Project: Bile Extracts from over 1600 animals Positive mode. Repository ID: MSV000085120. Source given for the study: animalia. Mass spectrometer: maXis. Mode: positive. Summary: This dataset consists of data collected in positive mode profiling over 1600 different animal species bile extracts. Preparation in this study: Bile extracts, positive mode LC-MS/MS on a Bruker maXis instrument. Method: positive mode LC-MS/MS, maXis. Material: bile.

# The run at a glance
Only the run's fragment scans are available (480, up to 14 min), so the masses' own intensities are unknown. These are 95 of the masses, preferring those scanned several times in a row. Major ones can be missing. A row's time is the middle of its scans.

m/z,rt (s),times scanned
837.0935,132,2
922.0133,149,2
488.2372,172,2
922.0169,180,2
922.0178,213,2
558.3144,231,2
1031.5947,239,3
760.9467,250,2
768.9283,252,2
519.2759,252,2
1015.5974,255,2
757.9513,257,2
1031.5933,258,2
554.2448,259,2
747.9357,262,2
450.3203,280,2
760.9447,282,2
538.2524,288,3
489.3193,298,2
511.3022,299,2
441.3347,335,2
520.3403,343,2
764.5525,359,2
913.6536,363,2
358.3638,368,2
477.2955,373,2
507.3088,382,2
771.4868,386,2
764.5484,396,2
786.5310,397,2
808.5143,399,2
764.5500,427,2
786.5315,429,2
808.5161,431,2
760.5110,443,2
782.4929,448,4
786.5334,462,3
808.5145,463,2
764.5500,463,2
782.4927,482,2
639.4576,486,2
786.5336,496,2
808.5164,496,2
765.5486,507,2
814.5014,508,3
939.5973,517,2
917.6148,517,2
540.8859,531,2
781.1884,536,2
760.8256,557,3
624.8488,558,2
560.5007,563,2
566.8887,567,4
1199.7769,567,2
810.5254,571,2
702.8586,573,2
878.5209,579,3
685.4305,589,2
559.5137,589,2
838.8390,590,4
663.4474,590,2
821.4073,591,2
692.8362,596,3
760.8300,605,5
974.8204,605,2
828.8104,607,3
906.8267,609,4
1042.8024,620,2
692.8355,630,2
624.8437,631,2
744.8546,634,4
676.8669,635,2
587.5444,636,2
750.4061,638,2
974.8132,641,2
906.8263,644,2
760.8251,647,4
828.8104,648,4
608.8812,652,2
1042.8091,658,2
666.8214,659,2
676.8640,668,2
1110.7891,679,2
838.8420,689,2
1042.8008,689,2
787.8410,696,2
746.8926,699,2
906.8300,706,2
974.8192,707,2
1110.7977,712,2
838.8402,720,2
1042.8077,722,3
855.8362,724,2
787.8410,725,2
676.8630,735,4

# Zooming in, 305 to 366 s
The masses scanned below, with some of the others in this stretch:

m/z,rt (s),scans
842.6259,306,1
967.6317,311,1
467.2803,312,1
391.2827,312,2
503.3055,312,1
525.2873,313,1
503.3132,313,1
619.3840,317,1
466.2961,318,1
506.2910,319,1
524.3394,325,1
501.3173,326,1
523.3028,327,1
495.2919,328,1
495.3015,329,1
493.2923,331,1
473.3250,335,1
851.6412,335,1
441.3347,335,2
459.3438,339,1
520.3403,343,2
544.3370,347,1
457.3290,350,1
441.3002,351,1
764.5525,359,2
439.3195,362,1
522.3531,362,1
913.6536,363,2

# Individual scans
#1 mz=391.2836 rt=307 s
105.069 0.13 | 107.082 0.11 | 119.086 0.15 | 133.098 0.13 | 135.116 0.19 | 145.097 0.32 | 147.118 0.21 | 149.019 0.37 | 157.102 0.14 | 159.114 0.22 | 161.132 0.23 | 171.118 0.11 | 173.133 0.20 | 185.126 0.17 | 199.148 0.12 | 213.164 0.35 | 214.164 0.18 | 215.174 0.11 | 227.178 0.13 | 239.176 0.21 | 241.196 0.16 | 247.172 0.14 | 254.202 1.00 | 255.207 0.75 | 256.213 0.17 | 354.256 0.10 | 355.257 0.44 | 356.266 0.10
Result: The ion is C24H39O4+. This scan alone may not settle the call.

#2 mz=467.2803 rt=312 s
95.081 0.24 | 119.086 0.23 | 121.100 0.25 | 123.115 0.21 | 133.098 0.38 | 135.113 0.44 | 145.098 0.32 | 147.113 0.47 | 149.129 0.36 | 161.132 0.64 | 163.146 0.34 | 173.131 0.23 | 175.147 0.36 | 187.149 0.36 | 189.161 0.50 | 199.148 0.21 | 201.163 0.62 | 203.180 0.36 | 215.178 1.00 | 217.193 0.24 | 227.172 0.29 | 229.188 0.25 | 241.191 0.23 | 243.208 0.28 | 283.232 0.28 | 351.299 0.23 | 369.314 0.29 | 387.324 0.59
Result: Ion formula probably C29H39O5+. Much of the strong signal is not assigned to this ion.

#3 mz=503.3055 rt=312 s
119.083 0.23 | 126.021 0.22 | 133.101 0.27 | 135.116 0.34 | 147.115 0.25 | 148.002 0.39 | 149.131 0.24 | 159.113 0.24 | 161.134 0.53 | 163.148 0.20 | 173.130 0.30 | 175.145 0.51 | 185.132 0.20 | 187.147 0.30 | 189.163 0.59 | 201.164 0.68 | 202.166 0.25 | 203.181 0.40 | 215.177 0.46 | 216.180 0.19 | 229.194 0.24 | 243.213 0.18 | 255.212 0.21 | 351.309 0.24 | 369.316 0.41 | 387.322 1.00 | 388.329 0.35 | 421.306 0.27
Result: C26H47O7S+; most likely C26H46O7S as [M+H]+. No structure assigned. Estimated probability 0.85.
Ranked candidates for C26H46O7S [M+H]+: CCC1C(O)C2C3CCC(C(C)CCCOS(=O)(=O)O)C3(C)CC(O)C2C2(C)CCC(O)CC12, p=0.19 | CC(CCC(CCO)OS(=O)(=O)O)C1CCC2C3C(O)CC4CC(O)CCC4(C)C3CCC12C (in silico), p=0.05 | other, p=0.76
Fragment ions: m/z 133.101 C10H13+ | m/z 135.116 C10H15+ | m/z 147.115 C11H15+ | m/z 149.131 C11H17+ | m/z 161.134 C12H17+ | m/z 163.148 C12H19+ | m/z 185.132 C14H17+ | m/z 187.147 C14H19+ | m/z 189.163 C14H21+ | m/z 201.164 C15H21+ | m/z 229.194 C17H25+ | m/z 243.213 C15H31S+ | m/z 351.309 C23H43S+ | m/z 369.316 C23H45OS+

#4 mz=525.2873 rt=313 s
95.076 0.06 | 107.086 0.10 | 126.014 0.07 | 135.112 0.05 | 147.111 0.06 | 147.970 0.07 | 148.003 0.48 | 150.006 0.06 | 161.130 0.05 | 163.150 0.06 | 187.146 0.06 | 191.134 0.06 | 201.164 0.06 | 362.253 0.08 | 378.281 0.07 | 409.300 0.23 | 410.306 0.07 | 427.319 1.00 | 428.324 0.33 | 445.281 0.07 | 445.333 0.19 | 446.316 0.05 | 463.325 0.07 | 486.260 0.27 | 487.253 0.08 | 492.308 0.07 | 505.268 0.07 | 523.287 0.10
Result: Appears at about the same time as scan 3, and the two masses fit one molecule, C26H46O7S, as [M+H]+ there and [M+Na]+ here. So this ion is probably C26H46NaO7S+.
Fragment ions: m/z 107.086 C8H11+ | m/z 201.164 C15H21+ | m/z 427.319 C26H44NaO3+ (H2O4S lost)

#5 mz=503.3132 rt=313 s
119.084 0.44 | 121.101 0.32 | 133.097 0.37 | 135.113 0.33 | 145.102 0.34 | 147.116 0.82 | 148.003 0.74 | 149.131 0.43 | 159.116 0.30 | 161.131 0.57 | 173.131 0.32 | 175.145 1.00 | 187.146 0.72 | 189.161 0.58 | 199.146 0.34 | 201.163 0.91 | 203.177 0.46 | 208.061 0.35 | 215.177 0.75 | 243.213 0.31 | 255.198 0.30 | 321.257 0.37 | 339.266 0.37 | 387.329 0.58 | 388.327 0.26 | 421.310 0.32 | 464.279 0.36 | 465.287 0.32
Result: Low-mass fragments fit 145.102 C11H13+. Candidate ion formulas, none certain: C25H47N2O6S+ 0.15. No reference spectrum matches.

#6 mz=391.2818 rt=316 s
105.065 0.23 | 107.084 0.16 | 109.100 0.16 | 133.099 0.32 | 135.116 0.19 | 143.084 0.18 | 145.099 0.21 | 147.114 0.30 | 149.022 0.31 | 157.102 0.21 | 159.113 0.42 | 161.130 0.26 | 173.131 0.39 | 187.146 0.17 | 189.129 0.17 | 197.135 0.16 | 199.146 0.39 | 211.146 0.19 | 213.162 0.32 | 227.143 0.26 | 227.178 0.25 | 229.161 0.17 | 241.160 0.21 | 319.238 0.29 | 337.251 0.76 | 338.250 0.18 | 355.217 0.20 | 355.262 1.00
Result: C24H39O4+; most likely C24H38O4 as [M+H]+. No structure assigned.

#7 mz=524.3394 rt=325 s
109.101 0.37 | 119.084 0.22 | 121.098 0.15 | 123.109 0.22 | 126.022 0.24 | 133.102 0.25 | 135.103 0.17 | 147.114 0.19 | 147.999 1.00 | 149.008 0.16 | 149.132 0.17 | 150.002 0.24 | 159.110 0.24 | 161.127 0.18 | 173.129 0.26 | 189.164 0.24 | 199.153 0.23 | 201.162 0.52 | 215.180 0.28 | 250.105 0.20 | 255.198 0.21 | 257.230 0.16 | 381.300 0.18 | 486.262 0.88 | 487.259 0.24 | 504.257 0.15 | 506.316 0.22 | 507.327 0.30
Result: Ion formula probably C29H50NO5S+. Estimated probability 0.56.
Fragment ions: m/z 109.101 C8H13+ | m/z 119.084 C9H11+ | m/z 126.022 C2H8NO3S+ | m/z 133.102 C10H13+ | m/z 135.103 C6H15O3+ | m/z 149.132 C11H17+ | m/z 189.164 C14H21+ | m/z 199.153 C12H23S+ | m/z 201.162 C15H21+ | m/z 215.180 C16H23+ | m/z 250.105 C13H16NO4+ | m/z 257.230 C16H33S+ | m/z 381.300 C23H41O4+

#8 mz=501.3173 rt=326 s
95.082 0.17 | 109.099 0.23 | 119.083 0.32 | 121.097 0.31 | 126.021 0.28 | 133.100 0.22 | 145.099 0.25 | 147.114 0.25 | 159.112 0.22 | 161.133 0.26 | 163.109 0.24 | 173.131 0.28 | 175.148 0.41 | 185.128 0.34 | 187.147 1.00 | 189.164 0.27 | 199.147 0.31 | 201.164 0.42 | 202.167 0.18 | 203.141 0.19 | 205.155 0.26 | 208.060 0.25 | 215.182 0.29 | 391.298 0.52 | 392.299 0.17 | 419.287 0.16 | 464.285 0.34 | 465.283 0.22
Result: Ion formula probably C30H45O6+. Much of the strong signal is not assigned to this ion.

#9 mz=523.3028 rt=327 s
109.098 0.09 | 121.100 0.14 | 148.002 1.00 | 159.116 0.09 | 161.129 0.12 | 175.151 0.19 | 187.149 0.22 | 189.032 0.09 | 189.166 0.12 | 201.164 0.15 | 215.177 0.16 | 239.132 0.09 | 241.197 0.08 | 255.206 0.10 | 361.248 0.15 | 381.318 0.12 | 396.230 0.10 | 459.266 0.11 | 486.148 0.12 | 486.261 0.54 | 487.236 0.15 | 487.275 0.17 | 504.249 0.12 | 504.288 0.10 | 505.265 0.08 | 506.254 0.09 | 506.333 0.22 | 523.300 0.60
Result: Neutral losses: C6H10O5 to 361.248. No formula scored well. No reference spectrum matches.

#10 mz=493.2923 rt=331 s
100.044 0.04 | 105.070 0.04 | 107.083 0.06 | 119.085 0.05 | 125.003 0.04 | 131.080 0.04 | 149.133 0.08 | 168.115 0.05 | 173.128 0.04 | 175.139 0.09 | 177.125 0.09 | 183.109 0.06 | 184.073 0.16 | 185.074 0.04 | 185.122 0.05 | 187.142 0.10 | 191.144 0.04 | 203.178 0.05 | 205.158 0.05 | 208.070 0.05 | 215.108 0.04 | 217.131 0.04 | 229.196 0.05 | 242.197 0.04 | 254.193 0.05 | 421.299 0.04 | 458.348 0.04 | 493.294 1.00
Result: Low-mass fragments fit 149.133 C11H17+. No formula scored well. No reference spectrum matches.

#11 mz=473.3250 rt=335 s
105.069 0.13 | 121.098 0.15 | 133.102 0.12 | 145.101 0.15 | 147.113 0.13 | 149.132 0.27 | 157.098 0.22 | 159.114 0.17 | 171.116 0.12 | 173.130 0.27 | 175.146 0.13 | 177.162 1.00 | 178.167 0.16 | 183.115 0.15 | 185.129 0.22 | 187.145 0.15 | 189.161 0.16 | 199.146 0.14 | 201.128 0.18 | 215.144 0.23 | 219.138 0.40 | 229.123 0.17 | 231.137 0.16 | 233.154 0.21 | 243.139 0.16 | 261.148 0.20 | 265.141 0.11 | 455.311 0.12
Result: The ion is C29H45O5+. Estimated probability 0.96.
Fragment ions: m/z 105.069 C8H9+ | m/z 133.102 C10H13+ | m/z 145.101 C11H13+ | m/z 149.132 C11H17+ | m/z 171.116 C13H15+ | m/z 175.146 C13H19+ | m/z 183.115 C14H15+ | m/z 199.146 C15H19+ | m/z 201.128 C14H17O+ | m/z 215.144 C15H19O+ | m/z 219.138 C14H19O2+ | m/z 229.123 C15H17O2+ | m/z 231.137 C15H19O2+ | m/z 233.154 C15H21O2+ | m/z 243.139 C16H19O2+ | m/z 261.148 C16H21O3+ | m/z 265.141 C15H21O4+ | m/z 455.311 C29H43O4+ (H2O lost)

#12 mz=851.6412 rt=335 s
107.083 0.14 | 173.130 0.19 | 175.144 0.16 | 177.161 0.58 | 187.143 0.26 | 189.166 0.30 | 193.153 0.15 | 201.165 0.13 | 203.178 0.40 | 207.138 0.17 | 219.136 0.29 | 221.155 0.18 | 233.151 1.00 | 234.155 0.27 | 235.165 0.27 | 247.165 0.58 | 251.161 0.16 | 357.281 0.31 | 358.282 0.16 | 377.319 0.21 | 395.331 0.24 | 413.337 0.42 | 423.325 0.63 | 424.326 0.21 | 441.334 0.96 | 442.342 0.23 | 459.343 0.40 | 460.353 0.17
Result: Ion formula probably C48H87N2O10+. This ion alone may not settle the call. Estimated probability 0.62.
Fragment ions: m/z 107.083 C3H11N2O2+ | m/z 175.144 C8H19N2O2+ | m/z 187.143 C9H19N2O2+ | m/z 193.153 C8H21N2O3+ | m/z 201.165 C15H21+ | m/z 203.178 C15H23+ | m/z 207.138 C13H19O2+ | m/z 221.155 C14H21O2+ | m/z 235.165 C10H23N2O4+ | m/z 247.165 C11H23N2O4+ | m/z 251.161 C10H23N2O5+ | m/z 357.281 C24H37O2+ | m/z 395.331 C28H43O+

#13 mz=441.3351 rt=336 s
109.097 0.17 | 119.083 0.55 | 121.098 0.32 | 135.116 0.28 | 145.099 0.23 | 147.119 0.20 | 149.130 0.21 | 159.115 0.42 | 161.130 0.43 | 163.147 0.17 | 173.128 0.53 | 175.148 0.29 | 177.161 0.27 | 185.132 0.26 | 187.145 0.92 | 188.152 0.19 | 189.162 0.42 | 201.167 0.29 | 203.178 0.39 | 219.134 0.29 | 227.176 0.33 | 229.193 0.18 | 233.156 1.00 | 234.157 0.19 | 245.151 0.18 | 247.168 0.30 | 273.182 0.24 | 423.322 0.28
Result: Neutral losses: H2O to 423.322. No formula scored well. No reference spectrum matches.

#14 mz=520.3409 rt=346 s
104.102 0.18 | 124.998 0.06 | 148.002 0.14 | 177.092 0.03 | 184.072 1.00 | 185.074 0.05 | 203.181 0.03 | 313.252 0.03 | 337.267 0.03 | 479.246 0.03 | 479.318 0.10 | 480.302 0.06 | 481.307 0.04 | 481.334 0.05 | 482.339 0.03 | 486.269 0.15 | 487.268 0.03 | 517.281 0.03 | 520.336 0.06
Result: A weak lead: LPC 18:2, C26H50NO7P, [M+H]+. Estimated probability 0.56.
Fragment ions: m/z 124.998 C2H6O4P+ | m/z 184.072 C5H15NO4P+ | m/z 520.336 precursor

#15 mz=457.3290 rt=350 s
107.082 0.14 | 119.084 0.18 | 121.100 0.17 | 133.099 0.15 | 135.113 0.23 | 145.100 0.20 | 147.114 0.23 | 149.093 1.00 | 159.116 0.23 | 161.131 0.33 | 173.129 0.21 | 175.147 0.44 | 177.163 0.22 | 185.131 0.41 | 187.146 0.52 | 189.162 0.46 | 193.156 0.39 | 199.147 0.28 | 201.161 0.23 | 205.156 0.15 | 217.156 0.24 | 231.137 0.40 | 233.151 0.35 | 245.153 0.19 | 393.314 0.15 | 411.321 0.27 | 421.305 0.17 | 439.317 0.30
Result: C29H45O4+; most likely C29H44O4 as [M+H]+. No structure assigned. Estimated probability 0.84.
Ranked candidates for C29H44O4 [M+H]+: 30-Norhederagenin, C=C1CCC2(C(=O)O)CCC3(C)C(=CCC4C5(C)CCC(O)C(C)(CO)C5CCC43C)C2C1, p=0.11 | CC(C)=CCCC1=C2C(CC3(C)C2CC(O)C2C4(C)CCC(O)C(C)C4CCC23C)OC1=O, p=0.04 | other, p=0.85
Fragment ions: m/z 119.084 C9H11+ | m/z 121.100 C9H13+ | m/z 145.100 C11H13+ | m/z 159.116 C12H15+ | m/z 161.131 C12H17+ | m/z 175.147 C13H19+ | m/z 177.163 C13H21+ | m/z 185.131 C14H17+ | m/z 189.162 C14H21+ | m/z 199.147 C15H19+ | m/z 231.137 C15H19O2+ | m/z 245.153 C16H21O2+ | m/z 393.314 C28H41O+ (CH2O2 + H2O lost) | m/z 411.321 C28H43O2+ (CH2O2 lost) | m/z 439.317 C29H43O3+ (H2O lost)

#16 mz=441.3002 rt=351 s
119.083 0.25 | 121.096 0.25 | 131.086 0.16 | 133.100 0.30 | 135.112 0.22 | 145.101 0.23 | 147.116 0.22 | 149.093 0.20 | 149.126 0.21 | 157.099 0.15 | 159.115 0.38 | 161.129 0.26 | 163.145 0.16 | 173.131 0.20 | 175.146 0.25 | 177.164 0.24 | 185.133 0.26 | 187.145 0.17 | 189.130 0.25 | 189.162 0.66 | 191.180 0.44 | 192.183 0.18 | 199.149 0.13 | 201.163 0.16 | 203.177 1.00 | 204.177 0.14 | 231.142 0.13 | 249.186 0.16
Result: Low-mass fragments fit 145.101 C11H13+, 131.086 C10H11+. No formula scored well. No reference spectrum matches.

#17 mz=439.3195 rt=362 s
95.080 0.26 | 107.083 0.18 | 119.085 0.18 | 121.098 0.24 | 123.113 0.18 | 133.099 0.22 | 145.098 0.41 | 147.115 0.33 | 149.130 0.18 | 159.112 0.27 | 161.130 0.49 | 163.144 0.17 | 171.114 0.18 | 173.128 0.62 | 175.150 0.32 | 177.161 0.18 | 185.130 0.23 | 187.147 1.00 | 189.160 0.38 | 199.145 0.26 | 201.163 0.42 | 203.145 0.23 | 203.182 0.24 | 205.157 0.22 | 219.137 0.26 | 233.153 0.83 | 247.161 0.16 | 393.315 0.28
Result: The ion is C29H43O3+. This scan alone may not settle the call. Much of the strong signal is not assigned to this ion.

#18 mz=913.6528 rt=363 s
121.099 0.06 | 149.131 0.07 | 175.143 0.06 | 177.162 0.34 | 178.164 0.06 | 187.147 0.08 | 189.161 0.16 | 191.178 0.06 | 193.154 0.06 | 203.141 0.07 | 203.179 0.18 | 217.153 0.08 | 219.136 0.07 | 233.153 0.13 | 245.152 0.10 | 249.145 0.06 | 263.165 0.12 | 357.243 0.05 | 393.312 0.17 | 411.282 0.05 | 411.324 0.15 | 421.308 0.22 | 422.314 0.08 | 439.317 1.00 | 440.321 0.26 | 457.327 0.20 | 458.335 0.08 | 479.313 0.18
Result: Ion formula probably C58H89O8+. Estimated probability 0.87.
Fragment ions: m/z 149.131 C11H17+ | m/z 187.147 C14H19+ | m/z 191.178 C14H23+ | m/z 203.141 C14H19O+ | m/z 203.179 C15H23+ | m/z 219.136 C14H19O2+ | m/z 233.153 C15H21O2+ | m/z 245.152 C16H21O2+ | m/z 263.165 C16H23O3+ | m/z 357.243 C23H33O3+ | m/z 393.312 C28H41O+ | m/z 411.324 C28H43O2+ | m/z 421.308 C29H41O2+ | m/z 439.317 C29H43O3+ | m/z 457.327 C29H45O4+ | m/z 479.313 C31H43O4+

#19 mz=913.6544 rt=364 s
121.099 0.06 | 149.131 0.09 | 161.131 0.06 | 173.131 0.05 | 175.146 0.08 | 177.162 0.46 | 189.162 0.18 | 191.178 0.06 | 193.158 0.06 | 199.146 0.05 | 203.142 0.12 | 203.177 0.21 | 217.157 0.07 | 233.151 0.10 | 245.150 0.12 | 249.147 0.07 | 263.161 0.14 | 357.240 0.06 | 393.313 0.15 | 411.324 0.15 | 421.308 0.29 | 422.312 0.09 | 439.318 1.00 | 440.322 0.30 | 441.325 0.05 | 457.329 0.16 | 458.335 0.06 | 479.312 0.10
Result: Ion formula probably C58H89O8+. Estimated probability 0.87.
Fragment ions: m/z 161.131 C12H17+ | m/z 173.131 C13H17+ | m/z 175.146 C13H19+ | m/z 177.162 C13H21+ | m/z 189.162 C14H21+ | m/z 191.178 C14H23+ | m/z 193.158 C13H21O+ | m/z 199.146 C15H19+ | m/z 203.142 C14H19O+ | m/z 217.157 C15H21O+ | m/z 233.151 C15H21O2+ | m/z 249.147 C15H21O3+ | m/z 357.240 C23H33O3+ | m/z 393.313 C28H41O+ | m/z 411.324 C28H43O2+ | m/z 421.308 C29H41O2+ | m/z 439.318 C29H43O3+ | m/z 457.329 C29H45O4+ | m/z 479.312 C31H43O4+

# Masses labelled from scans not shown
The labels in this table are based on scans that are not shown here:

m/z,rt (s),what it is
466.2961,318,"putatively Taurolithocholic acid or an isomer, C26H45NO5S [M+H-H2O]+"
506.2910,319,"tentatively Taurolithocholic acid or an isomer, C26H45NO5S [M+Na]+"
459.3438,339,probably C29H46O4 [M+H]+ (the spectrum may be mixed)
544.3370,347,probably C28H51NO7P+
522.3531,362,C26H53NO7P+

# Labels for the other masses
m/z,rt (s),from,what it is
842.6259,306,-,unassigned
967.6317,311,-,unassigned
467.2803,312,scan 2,tentatively C29H39O5+ (the spectrum may be mixed)
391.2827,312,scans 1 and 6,probably C24H38O4 [M+H]+
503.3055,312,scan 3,probably C26H46O7S [M+H]+
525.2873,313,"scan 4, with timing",probably [M+Na]+ of the molecule that gives 503.3055 (C26H46O7S)
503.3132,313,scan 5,unassigned
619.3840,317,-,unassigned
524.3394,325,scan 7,tentatively C29H50NO5S+
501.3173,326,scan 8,tentatively C30H45O6+ (the spectrum may be mixed)
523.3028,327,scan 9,unassigned
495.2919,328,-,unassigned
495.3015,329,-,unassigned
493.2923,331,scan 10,unassigned
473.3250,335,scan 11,C29H45O5+
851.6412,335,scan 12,tentatively C48H87N2O10+
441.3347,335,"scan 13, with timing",probably [M+H-H2O]+ of the molecule that gives 459.3438 (C29H46O4)
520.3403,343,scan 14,"tentatively LPC 18:2, C26H50NO7P [M+H]+"
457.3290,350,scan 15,probably C29H44O4 [M+H]+
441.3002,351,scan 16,unassigned
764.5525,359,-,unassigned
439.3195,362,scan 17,probably C29H43O3+ (the spectrum may be mixed)
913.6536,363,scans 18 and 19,tentatively C58H89O8+

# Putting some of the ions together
- At 312 s, 2 masses probably come from one molecule, C26H46O7S: 503.3055 [M+H]+ and 525.2873 [M+Na]+.
- At 339 s, 2 masses probably come from one molecule, C29H46O4: 459.3438 [M+H]+ and 441.3347 [M+H-H2O]+.